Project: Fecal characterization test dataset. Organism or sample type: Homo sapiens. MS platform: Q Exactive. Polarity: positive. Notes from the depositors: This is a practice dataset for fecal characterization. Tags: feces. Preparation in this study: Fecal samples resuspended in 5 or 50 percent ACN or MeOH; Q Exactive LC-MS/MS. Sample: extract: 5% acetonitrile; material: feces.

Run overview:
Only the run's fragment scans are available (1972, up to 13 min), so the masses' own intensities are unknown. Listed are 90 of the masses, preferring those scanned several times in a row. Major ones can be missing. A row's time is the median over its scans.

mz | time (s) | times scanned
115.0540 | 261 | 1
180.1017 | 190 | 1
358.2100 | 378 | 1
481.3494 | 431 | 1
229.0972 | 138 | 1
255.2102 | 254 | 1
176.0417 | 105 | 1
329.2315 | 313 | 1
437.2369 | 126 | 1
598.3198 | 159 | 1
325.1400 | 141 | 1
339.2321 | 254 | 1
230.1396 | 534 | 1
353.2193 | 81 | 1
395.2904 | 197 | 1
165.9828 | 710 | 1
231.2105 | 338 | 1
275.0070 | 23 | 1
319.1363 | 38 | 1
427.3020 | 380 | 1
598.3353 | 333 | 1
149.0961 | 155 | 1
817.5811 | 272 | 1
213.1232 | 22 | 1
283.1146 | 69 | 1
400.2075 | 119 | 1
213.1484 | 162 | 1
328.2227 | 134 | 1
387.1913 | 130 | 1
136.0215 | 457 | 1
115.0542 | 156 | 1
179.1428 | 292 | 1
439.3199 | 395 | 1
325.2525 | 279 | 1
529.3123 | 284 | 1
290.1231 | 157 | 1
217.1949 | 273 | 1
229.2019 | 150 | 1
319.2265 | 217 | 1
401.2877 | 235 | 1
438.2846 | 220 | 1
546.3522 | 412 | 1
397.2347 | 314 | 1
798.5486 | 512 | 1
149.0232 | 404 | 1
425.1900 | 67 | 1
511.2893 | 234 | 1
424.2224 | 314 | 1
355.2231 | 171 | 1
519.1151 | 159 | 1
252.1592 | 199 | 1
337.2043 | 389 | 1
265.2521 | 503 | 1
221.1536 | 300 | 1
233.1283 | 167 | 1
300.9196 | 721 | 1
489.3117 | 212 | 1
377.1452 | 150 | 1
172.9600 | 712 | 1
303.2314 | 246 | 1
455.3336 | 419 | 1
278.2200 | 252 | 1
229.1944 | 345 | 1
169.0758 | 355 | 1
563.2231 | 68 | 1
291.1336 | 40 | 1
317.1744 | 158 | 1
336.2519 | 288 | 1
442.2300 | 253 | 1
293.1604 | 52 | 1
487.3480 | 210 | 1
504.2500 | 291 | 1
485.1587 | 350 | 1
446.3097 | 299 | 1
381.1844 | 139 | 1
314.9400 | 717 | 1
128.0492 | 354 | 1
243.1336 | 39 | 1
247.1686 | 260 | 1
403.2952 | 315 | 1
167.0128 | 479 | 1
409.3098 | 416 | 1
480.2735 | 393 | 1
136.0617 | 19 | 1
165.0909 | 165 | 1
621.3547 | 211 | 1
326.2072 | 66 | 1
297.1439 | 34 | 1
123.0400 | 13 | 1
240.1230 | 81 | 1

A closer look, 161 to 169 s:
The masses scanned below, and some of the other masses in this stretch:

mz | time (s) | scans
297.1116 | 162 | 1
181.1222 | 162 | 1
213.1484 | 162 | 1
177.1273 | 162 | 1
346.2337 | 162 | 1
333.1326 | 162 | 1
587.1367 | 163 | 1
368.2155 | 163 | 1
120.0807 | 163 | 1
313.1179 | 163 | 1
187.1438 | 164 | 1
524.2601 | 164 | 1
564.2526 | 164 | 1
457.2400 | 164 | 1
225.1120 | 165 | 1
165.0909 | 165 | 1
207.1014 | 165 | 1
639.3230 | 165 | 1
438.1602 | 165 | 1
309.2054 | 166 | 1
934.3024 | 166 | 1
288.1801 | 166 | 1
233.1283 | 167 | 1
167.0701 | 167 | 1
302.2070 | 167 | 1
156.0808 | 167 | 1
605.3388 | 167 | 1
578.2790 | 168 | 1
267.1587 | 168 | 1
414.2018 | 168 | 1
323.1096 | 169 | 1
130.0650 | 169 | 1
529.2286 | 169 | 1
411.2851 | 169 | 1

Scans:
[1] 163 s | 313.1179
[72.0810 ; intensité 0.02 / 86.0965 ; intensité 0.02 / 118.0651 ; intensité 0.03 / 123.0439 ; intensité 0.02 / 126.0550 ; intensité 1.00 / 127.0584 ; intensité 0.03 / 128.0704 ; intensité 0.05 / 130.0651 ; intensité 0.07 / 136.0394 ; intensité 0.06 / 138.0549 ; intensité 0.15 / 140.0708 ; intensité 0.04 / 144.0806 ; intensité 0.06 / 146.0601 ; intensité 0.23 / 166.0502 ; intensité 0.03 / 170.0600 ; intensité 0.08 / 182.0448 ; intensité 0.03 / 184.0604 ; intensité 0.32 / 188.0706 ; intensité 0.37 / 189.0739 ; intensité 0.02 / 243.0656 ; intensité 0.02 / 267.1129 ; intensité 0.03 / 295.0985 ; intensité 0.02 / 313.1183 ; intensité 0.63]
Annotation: Tentatively Calipyridone C, Cc1cc(O)cc(=O)n1C(Cc1c[nH]c2ccccc12)C(=O)O (C17H16N2O4, [M+H]+). Estimated probability 0.51.
Peak formulas, by exact mass:
- 126.0550 = C6H8NO2+
- 128.0704 = C6H10NO2+
- 130.0651 = C9H8N+
- 136.0394 = C7H6NO2+
- 138.0549 = C7H8NO2+
- 140.0708 = C7H10NO2+
- 144.0806 = C10H10N+
- 146.0601 = C9H8NO+
- 170.0600 = C11H8NO+
- 184.0604 = C8H10NO4+
- 188.0706 = C11H10NO2+
- 313.1183 = C17H17N2O4+ precursor
Structure candidates for C17H16N2O4 [M+H]+, most likely first:
- Calipyridone C, Cc1cc(O)cc(=O)n1C(Cc1c[nH]c2ccccc12)C(=O)O 51%
- 2-(2,6-dihydroxyanilino)-3-(1H-indol-3-yl)propanoic acid, O=C(O)C(Cc1c[nH]c2ccccc12)Nc1c(O)cccc1O 3%
- other 46%

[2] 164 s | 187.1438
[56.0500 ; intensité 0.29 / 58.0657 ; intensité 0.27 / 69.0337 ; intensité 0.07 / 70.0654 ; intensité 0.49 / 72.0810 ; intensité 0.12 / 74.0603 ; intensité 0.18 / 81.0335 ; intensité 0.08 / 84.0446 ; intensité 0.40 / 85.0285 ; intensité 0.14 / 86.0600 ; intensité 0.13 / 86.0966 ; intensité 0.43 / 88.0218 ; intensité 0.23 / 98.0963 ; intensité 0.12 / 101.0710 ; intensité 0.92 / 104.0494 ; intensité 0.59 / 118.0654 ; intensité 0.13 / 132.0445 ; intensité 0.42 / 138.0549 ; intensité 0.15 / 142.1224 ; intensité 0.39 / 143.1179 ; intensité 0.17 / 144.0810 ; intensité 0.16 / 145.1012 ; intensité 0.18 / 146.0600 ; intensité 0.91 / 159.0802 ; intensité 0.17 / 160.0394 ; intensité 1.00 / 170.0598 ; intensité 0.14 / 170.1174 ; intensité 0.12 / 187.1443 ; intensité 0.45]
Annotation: Tentative composition C9H19N2O2+. This spectrum alone may not be enough to confirm it. Estimated probability 0.84.
Peak formulas, by exact mass:
- 56.0500 = C3H6N+
- 58.0657 = C3H8N+
- 69.0337 = C4H5O+
- 70.0654 = C4H8N+
- 72.0810 = C4H10N+
- 74.0603 = C3H8NO+
- 81.0335 = C5H5O+
- 84.0446 = C4H6NO+
- 85.0285 = C4H5O2+
- 86.0600 = C4H8NO+
- 86.0966 = C5H12N+
- 98.0963 = C6H12N+ loss of C3H7NO2
- 101.0710 = C4H9N2O+ loss of C5H10O
- 142.1224 = C8H16NO+ loss of CH3NO
- 143.1179 = C7H15N2O+ loss of C2H4O
- 170.1174 = C9H16NO2+ loss of NH3
- 187.1443 = C9H19N2O2+ precursor

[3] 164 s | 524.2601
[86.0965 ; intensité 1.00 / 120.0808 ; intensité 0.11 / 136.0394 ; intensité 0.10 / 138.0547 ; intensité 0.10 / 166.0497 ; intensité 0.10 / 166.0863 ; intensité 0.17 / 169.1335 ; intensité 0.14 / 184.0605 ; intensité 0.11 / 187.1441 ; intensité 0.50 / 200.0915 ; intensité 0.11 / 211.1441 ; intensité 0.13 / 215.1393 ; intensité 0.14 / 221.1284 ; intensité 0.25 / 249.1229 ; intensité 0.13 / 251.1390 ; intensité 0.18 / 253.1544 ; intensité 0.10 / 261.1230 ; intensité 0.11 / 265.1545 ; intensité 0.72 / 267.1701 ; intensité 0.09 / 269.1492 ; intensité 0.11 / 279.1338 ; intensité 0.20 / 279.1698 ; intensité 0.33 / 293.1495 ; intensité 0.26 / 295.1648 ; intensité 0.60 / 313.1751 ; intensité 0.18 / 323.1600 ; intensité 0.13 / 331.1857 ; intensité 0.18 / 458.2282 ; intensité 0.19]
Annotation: Tentative composition C25H38N3O9+. Another ion of the same compound would help confirm this. Estimated probability 0.88.
Peak formulas, by exact mass:
- 86.0965 = C5H12N+
- 120.0808 = C8H10N+
- 136.0394 = C7H6NO2+
- 138.0547 = C7H8NO2+
- 166.0497 = C8H8NO3+
- 166.0863 = C9H12NO2+
- 169.1335 = C9H17N2O+
- 184.0605 = C8H10NO4+
- 187.1441 = C9H19N2O2+
- 200.0915 = C9H14NO4+
- 211.1441 = C11H19N2O2+
- 215.1393 = C10H19N2O3+
- 221.1284 = C12H17N2O2+
- 249.1229 = C13H17N2O3+
- 251.1390 = C13H19N2O3+
- 253.1544 = C13H21N2O3+
- 261.1230 = C14H17N2O3+
- 265.1545 = C14H21N2O3+
- 267.1701 = C14H23N2O3+
- 269.1492 = C13H21N2O4+
- 279.1338 = C14H19N2O4+
- 279.1698 = C15H23N2O3+
- 293.1495 = C15H21N2O4+
- 295.1648 = C15H23N2O4+
- 313.1751 = C15H25N2O5+
- 323.1600 = C16H23N2O5+
- 331.1857 = C15H27N2O6+
- 458.2282 = C24H32N3O6+

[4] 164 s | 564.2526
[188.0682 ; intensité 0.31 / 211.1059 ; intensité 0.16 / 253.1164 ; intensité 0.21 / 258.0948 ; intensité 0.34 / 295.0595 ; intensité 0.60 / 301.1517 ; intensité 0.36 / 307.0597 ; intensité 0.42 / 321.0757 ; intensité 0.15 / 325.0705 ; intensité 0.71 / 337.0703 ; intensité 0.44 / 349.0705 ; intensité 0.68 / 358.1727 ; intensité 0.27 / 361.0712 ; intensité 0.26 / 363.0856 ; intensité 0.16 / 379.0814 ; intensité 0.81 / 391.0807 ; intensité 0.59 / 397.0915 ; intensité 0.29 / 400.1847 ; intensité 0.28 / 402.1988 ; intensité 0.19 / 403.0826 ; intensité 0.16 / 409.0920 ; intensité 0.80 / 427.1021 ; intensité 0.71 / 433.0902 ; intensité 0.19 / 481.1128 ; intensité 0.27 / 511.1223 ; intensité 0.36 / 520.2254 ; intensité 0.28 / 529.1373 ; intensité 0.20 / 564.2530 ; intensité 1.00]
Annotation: The ion is C25H39N3NaO10+. Another ion of the same compound would help confirm this.

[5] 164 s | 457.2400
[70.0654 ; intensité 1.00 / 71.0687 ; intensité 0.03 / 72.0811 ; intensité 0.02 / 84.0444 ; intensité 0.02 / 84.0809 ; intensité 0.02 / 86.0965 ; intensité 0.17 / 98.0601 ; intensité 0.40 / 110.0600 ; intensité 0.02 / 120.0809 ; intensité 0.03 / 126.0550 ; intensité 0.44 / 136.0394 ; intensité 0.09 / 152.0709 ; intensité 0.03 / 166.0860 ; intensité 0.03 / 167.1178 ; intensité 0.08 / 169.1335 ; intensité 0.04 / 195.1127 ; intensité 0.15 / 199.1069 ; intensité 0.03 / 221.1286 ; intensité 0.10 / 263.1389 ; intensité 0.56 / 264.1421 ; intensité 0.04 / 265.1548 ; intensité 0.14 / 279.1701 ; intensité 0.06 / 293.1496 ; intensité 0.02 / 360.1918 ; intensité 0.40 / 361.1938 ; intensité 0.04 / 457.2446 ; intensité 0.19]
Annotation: Tentative composition C19H33N6O7+. This spectrum alone may not be enough to confirm it. Estimated probability 0.63.
Peak formulas, by exact mass:
- 70.0654 = C4H8N+
- 86.0965 = C5H12N+
- 98.0601 = C5H8NO+
- 126.0550 = C6H8NO2+
- 136.0394 = C7H6NO2+
- 167.1178 = C9H15N2O+
- 195.1127 = C10H15N2O2+
- 221.1286 = C12H17N2O2+
- 263.1389 = C14H19N2O3+
- 265.1548 = C14H21N2O3+
- 279.1701 = C15H23N2O3+
- 360.1918 = C17H24N6O3+•
- 457.2446 = C19H33N6O7+ precursor

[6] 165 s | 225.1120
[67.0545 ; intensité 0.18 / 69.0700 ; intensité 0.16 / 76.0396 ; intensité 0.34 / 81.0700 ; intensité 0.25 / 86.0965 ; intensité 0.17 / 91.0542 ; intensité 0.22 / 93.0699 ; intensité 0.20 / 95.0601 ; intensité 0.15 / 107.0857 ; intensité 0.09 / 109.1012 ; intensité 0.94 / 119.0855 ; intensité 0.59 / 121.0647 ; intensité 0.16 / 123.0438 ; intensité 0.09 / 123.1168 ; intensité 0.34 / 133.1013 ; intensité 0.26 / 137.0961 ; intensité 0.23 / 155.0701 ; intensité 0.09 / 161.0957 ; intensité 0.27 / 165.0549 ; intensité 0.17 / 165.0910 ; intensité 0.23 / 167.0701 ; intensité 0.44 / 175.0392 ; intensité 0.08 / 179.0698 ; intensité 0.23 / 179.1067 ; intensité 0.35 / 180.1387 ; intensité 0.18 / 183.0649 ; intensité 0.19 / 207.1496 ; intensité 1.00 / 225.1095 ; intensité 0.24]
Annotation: Mass differences fit CH2O2 to 179.1067, C2H6O to 179.0698, C2H4O2 to 165.0910, CH2O2 + H2O to 161.0957. Fragments with one fitting formula: 155.0701 C8H11O3+, 137.0961 C9H13O+, 133.1013 C10H13+, 123.1168 C9H15+, 123.0438 C7H7O2+, 121.0647 C8H9O+, 119.0855 C9H11+, 109.1012 C8H13+, 107.0857 C8H11+, 95.0601 C5H7N2+, 93.0699 C7H9+, 91.0542 C7H7+, 86.0965 C5H12N+, 81.0700 C6H9+, 76.0396 C2H6NO2+, 69.0700 C5H9+, 67.0545 C5H7+. Commonly read as 91.0542 (benzyl or tropylium), 86.0965 (leucine or isoleucine immonium), though other structures fit. Formula: undetermined. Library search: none.

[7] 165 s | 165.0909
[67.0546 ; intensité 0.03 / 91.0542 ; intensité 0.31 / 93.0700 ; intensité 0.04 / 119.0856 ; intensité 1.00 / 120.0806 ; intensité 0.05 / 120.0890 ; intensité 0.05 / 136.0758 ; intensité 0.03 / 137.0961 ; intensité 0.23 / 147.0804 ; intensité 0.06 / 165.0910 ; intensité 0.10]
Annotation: The ion is C10H13O2+. Estimated probability 1.00.
Peak formulas, by exact mass:
- 91.0542 = C7H7+ loss of C3H6O2
- 119.0856 = C9H11+ loss of CH2O2
- 137.0961 = C9H13O+ loss of CO
- 147.0804 = C10H11O+ loss of H2O
- 165.0910 = C10H13O2+ precursor

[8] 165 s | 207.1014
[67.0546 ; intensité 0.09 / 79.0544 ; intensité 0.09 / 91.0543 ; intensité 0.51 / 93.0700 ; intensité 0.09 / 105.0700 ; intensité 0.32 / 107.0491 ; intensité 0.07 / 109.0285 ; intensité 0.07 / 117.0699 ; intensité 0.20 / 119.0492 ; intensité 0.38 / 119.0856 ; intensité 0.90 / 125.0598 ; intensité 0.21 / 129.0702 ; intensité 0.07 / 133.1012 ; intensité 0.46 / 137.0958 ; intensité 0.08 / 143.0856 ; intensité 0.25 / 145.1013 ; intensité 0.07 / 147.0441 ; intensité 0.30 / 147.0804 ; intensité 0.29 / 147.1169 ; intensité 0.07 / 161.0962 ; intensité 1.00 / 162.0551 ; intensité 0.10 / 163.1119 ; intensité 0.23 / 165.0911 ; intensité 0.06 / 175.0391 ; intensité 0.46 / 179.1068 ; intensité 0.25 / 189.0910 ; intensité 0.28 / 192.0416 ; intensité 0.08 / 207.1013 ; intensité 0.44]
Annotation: The ion is C12H15O3+. Estimated probability 1.00.
Peak formulas, by exact mass:
- 67.0546 = C5H7+
- 79.0544 = C6H7+
- 91.0543 = C7H7+
- 93.0700 = C7H9+
- 105.0700 = C8H9+
- 107.0491 = C7H7O+
- 109.0285 = C6H5O2+ loss of C6H10O
- 117.0699 = C9H9+ loss of C3H6O3
- 119.0492 = C8H7O+ loss of C4H8O2
- 119.0856 = C9H11+ loss of C3H4O3
- 125.0598 = C7H9O2+ loss of C5H6O
- 129.0702 = C10H9+ loss of C2H6O3
- 133.1012 = C10H13+ loss of C2H2O3
- 137.0958 = C9H13O+ loss of C3H2O2
- 143.0856 = C11H11+ loss of CH2O2 + H2O
- 145.1013 = C11H13+ loss of CH2O3
- 147.0441 = C9H7O2+ loss of C3H8O
- 147.0804 = C10H11O+ loss of C2H4O2
- 161.0962 = C11H13O+ loss of CH2O2
- 163.1119 = C11H15O+ loss of CO2
- 165.0911 = C10H13O2+ loss of C2H2O
- 179.1068 = C11H15O2+ loss of CO
- 189.0910 = C12H13O2+ loss of H2O
- 207.1013 = C12H15O3+ precursor

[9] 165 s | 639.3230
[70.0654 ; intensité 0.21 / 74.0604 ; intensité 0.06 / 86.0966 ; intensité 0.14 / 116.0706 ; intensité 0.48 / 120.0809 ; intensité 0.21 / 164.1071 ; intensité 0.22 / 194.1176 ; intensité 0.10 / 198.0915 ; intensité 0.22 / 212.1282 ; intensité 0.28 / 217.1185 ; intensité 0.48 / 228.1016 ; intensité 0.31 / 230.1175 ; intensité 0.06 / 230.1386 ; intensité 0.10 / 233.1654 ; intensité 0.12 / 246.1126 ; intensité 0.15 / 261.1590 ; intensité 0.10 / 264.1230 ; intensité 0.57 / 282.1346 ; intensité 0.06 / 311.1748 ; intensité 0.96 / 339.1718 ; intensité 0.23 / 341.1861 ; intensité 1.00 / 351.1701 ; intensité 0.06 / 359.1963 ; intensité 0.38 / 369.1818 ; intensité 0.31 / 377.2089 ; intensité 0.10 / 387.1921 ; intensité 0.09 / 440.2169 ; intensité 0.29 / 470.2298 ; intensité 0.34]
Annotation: Ion C30H47N4O11+, likely [M+H]+ of C30H46N4O11; structure open. Estimated probability 0.90.
Peak formulas, by exact mass:
- 70.0654 = C4H8N+
- 74.0604 = C3H8NO+
- 86.0966 = C5H12N+
- 116.0706 = C5H10NO2+
- 120.0809 = C8H10N+
- 164.1071 = C10H14NO+
- 194.1176 = C11H16NO2+
- 198.0915 = C13H12NO+
- 212.1282 = C11H18NO3+
- 217.1185 = C9H17N2O4+
- 228.1016 = C14H14NO2+
- 230.1175 = C14H16NO2+
- 230.1386 = C11H20NO4+
- 233.1654 = C14H21N2O+
- 246.1126 = C14H16NO3+
- 261.1590 = C15H21N2O2+
- 264.1230 = C14H18NO4+
- 282.1346 = C14H20NO5+
- 311.1748 = C19H23N2O2+
- 339.1718 = C23H21N3+•
- 341.1861 = C20H25N2O3+
- 351.1701 = C21H23N2O3+
- 359.1963 = C20H27N2O4+
- 369.1818 = C21H25N2O4+
- 387.1921 = C21H27N2O5+
- 440.2169 = C21H32N2O8+•
- 470.2298 = C27H34O7+•
Structure candidates for C30H46N4O11 [M+H]+, most likely first:
- CC(C)CC(NC(=O)C(Cc1ccccc1)NCC(=O)C(O)C(O)C(O)CO)C(=O)NC(C(=O)N1CCCC1C(=O)O)C(C)O (in silico) 11%
- other 89%

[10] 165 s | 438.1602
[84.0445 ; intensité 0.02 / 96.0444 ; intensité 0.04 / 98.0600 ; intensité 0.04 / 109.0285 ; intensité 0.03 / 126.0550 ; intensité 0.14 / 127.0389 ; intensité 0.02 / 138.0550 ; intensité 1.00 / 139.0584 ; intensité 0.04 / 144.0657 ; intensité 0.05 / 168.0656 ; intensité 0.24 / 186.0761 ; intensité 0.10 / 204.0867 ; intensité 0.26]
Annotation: The ion is C17H28NO12+. Estimated probability 0.99. Class: Organooxygen compounds.
Peak formulas, by exact mass:
- 96.0444 = C5H6NO+
- 126.0550 = C6H8NO2+
- 138.0550 = C7H8NO2+
- 144.0657 = C6H10NO3+
- 168.0656 = C8H10NO3+
- 186.0761 = C8H12NO4+
- 204.0867 = C8H14NO5+

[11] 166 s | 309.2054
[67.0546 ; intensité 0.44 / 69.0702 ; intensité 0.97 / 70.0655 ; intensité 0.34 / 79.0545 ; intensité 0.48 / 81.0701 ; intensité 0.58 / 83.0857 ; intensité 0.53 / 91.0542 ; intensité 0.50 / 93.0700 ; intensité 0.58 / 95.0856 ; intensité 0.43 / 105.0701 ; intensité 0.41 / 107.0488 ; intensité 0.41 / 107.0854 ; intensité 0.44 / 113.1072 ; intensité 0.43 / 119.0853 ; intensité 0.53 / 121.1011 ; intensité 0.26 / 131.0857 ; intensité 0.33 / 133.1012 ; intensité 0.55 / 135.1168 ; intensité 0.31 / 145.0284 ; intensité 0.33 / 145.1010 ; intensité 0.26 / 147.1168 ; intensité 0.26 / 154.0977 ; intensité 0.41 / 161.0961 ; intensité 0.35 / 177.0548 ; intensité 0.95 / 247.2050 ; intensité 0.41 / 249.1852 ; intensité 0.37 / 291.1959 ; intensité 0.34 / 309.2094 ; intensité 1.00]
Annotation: Mass differences fit H2O to 291.1959, C2H4O2 to 249.1852. Fragments with one fitting formula: 154.0977 C7H12N3O+, 147.1168 C11H15+, 145.1010 C11H13+, 135.1168 C10H15+, 133.1012 C10H13+, 131.0857 C10H11+, 121.1011 C9H13+, 119.0853 C9H11+, 113.1072 C6H13N2+, 107.0854 C8H11+, 107.0488 C7H7O+, 105.0701 C8H9+, 95.0856 C7H11+, 93.0700 C7H9+, 91.0542 C7H7+, 83.0857 C6H11+, 81.0701 C6H9+, 79.0545 C6H7+, 70.0655 C4H8N+, 69.0702 C5H9+, 67.0546 C5H7+. Commonly read as 91.0542 (benzyl or tropylium), 70.0655 (proline immonium), though other structures fit. Formula: undetermined. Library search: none.

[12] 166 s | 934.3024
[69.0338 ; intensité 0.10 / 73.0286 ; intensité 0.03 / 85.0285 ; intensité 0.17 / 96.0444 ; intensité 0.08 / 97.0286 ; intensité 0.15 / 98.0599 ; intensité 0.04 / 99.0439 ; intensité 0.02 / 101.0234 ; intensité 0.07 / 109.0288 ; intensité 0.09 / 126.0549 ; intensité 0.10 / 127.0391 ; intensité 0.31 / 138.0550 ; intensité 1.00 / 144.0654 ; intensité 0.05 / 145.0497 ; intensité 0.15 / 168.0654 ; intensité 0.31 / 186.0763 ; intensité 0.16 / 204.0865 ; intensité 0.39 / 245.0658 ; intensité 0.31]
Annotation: Fragments with one fitting formula: 168.0654 C8H10NO3+, 145.0497 C6H9O4+, 144.0654 C6H10NO3+, 138.0550 C7H8NO2+, 127.0391 C6H7O3+, 126.0549 C6H8NO2+, 109.0288 C6H5O2+, 101.0234 C4H5O3+, 97.0286 C5H5O2+, 96.0444 C5H6NO+, 85.0285 C4H5O2+, 69.0338 C4H5O+. Formula: undetermined. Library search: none.

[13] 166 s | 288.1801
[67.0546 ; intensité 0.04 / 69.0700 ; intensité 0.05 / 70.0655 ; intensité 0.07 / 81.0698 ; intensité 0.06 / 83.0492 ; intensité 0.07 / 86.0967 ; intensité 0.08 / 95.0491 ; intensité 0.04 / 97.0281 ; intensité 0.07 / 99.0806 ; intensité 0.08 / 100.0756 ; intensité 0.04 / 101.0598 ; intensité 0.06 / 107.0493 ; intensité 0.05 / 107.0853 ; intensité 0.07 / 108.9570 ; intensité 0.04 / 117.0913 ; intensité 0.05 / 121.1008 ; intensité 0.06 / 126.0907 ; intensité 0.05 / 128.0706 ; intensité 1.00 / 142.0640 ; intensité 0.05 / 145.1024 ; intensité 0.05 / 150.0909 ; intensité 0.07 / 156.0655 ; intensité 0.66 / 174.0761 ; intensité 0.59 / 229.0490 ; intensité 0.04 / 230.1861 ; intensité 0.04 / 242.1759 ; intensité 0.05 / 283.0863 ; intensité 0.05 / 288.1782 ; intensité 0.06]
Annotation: Ion C14H26NO5+, likely [M+H]+ of C14H25NO5; structure open. Estimated probability 0.86.
Peak formulas, by exact mass:
- 67.0546 = C5H7+
- 69.0700 = C5H9+
- 70.0655 = C4H8N+
- 81.0698 = C6H9+
- 83.0492 = C5H7O+
- 86.0967 = C5H12N+
- 95.0491 = C6H7O+
- 97.0281 = C5H5O2+
- 99.0806 = C6H11O+
- 100.0756 = C5H10NO+
- 101.0598 = C5H9O2+
- 107.0493 = C7H7O+
- 107.0853 = C8H11+
- 117.0913 = C6H13O2+
- 121.1008 = C9H13+
- 126.0907 = C7H12NO+
- 128.0706 = C6H10NO2+
- 150.0909 = C9H12NO+
- 156.0655 = C7H10NO3+
- 174.0761 = C7H12NO4+
- 242.1759 = C13H24NO3+ loss of CH2O2
- 288.1782 = C14H26NO5+ precursor

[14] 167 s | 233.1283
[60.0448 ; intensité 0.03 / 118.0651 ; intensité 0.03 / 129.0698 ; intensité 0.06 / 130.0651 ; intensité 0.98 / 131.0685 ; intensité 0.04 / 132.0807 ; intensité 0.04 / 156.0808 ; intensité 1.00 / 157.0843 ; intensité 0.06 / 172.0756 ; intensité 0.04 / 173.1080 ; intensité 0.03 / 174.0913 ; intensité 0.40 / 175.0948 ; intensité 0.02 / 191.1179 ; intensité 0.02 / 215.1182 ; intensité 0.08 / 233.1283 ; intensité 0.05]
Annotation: Tentatively N-acetyl-l-tryptophanol, CC(=O)NC(CO)Cc1c[nH]c2ccccc12 (C13H16N2O2, [M+H]+). Estimated probability 0.62. Class: Indoles and derivatives.
Peak formulas, by exact mass:
- 129.0698 = C10H9+
- 130.0651 = C9H8N+
- 156.0808 = C11H10N+ loss of C2H7NO2
- 174.0913 = C11H12NO+ loss of C2H5NO
- 215.1182 = C13H15N2O+ loss of H2O
- 233.1283 = C13H17N2O2+ precursor
Structure candidates for C13H16N2O2 [M+H]+, most likely first:
- N-acetyl-l-tryptophanol, CC(=O)NC(CO)Cc1c[nH]c2ccccc12 62%
- other 38%

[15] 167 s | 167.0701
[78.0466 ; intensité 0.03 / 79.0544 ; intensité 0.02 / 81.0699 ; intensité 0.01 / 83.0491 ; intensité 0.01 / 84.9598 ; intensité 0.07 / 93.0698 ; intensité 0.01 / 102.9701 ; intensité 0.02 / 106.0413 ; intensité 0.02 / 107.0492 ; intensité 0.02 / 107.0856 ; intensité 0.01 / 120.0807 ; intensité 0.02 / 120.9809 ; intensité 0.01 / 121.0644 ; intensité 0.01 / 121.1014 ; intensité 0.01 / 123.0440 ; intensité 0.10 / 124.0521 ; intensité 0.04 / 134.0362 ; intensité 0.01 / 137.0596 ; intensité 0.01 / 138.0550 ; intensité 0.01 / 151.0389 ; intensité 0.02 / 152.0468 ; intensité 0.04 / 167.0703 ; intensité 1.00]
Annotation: Mass differences fit C2H4O2 to 107.0492. Fragments with one fitting formula: 138.0550 C7H8NO2+, 123.0440 C7H7O2+, 107.0856 C8H11+, 107.0492 C7H7O+, 83.0491 C5H7O+, 81.0699 C6H9+, 79.0544 C6H7+. Formula: undetermined. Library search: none.

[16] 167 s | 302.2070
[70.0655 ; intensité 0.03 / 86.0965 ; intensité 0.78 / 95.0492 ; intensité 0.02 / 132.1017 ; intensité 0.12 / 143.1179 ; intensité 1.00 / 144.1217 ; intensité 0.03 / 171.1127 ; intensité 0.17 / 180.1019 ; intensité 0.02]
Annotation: Ion C14H28N3O4+, likely [M+H]+ of C14H27N3O4; structure open. Estimated probability 0.99.
Peak formulas, by exact mass:
- 86.0965 = C5H12N+
- 132.1017 = C6H14NO2+
- 143.1179 = C7H15N2O+
- 171.1127 = C8H15N2O2+
Structure candidates for C14H27N3O4 [M+H]+, most likely first:
- Gly-Ile-Ile, CCC(C)C(NC(=O)C(NC(=O)CN)C(C)CC)C(=O)O 17%
- Gly-Leu-Ile, CCC(C)C(NC(=O)C(CC(C)C)NC(=O)CN)C(=O)O 5%
- Gly-Ile-Leu, CCC(C)C(NC(=O)CN)C(=O)NC(CC(C)C)C(=O)O 4%
- other 74%

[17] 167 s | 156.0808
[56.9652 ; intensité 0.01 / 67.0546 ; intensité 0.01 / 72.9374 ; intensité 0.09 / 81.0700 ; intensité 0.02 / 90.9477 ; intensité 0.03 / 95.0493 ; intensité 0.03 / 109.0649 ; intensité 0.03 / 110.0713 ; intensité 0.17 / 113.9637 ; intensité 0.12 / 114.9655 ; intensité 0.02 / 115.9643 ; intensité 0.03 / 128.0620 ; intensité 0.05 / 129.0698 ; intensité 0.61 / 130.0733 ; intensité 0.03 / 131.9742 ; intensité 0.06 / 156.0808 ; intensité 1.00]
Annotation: Tentative composition C11H10N+. May be an in-source fragment. Estimated probability 0.83.
Peak formulas, by exact mass:
- 129.0698 = C10H9+ loss of HCN
- 156.0808 = C11H10N+ precursor

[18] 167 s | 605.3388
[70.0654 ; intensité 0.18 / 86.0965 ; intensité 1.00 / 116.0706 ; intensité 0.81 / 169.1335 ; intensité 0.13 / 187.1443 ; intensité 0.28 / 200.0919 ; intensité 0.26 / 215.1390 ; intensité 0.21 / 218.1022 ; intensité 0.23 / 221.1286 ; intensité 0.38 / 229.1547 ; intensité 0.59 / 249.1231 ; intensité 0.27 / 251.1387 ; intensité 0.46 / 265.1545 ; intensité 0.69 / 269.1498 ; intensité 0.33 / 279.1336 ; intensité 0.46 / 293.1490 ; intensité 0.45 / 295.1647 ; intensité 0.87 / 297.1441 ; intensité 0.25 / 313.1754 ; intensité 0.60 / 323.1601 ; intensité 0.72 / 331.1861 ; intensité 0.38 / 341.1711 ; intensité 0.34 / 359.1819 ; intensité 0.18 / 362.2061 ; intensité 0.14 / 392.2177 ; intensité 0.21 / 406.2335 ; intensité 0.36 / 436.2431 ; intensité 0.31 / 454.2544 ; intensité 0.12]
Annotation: Ion C27H49N4O11+, likely [M+H]+ of C27H48N4O11; structure open. Estimated probability 0.92. Class: Carboxylic acids and derivatives.
Peak formulas, by exact mass:
- 70.0654 = C4H8N+
- 86.0965 = C5H12N+
- 116.0706 = C5H10NO2+
- 169.1335 = C9H17N2O+
- 187.1443 = C9H19N2O2+
- 200.0919 = C9H14NO4+
- 215.1390 = C10H19N2O3+
- 218.1022 = C9H16NO5+
- 221.1286 = C12H17N2O2+
- 229.1547 = C11H21N2O3+
- 249.1231 = C13H17N2O3+
- 251.1387 = C13H19N2O3+
- 265.1545 = C14H21N2O3+
- 269.1498 = C13H21N2O4+
- 279.1336 = C14H19N2O4+
- 293.1490 = C15H21N2O4+
- 295.1647 = C15H23N2O4+
- 297.1441 = C14H21N2O5+
- 313.1754 = C15H25N2O5+
- 323.1601 = C16H23N2O5+
- 331.1861 = C15H27N2O6+
- 341.1711 = C16H25N2O6+
- 359.1819 = C16H27N2O7+
- 392.2177 = C22H32O6+•
- 406.2335 = C23H34O6+•
- 454.2544 = C22H36N3O7+

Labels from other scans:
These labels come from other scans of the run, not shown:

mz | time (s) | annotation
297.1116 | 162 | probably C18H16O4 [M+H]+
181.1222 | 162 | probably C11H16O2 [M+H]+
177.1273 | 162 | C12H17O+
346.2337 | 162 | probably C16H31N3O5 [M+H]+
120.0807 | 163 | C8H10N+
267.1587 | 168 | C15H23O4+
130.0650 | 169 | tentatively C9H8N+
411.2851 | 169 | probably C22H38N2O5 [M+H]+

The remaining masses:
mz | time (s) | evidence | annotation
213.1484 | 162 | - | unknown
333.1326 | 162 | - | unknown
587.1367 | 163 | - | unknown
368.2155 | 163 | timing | probably [M+Na]+ of the molecule that gives 346.2337 (C16H31N3O5)
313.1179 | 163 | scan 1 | tentatively Calipyridone C, C17H16N2O4 [M+H]+
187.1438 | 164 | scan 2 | tentatively C9H19N2O2+
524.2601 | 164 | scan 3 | tentatively C25H38N3O9+
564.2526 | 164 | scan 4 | probably C25H39N3NaO10+
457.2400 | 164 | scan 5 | tentatively C19H33N6O7+
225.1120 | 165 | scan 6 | unknown
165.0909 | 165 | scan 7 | C10H13O2+
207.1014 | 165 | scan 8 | C12H15O3+
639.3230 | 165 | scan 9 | probably C30H46N4O11 [M+H]+
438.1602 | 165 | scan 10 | C17H28NO12+
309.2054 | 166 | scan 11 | unknown
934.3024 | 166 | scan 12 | unknown
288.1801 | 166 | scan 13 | probably C14H25NO5 [M+H]+
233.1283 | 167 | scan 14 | tentatively N-acetyl-l-tryptophanol, C13H16N2O2 [M+H]+
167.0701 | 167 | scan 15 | unknown
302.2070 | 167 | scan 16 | probably C14H27N3O4 [M+H]+
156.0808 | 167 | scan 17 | tentatively C11H10N+
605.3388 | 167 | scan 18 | probably C27H48N4O11 [M+H]+
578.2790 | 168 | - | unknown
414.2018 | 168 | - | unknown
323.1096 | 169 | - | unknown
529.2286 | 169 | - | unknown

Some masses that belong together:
- At 162 s, 2 masses probably come from one molecule, C16H31N3O5: 346.2337 [M+H]+ and 368.2155 [M+Na]+.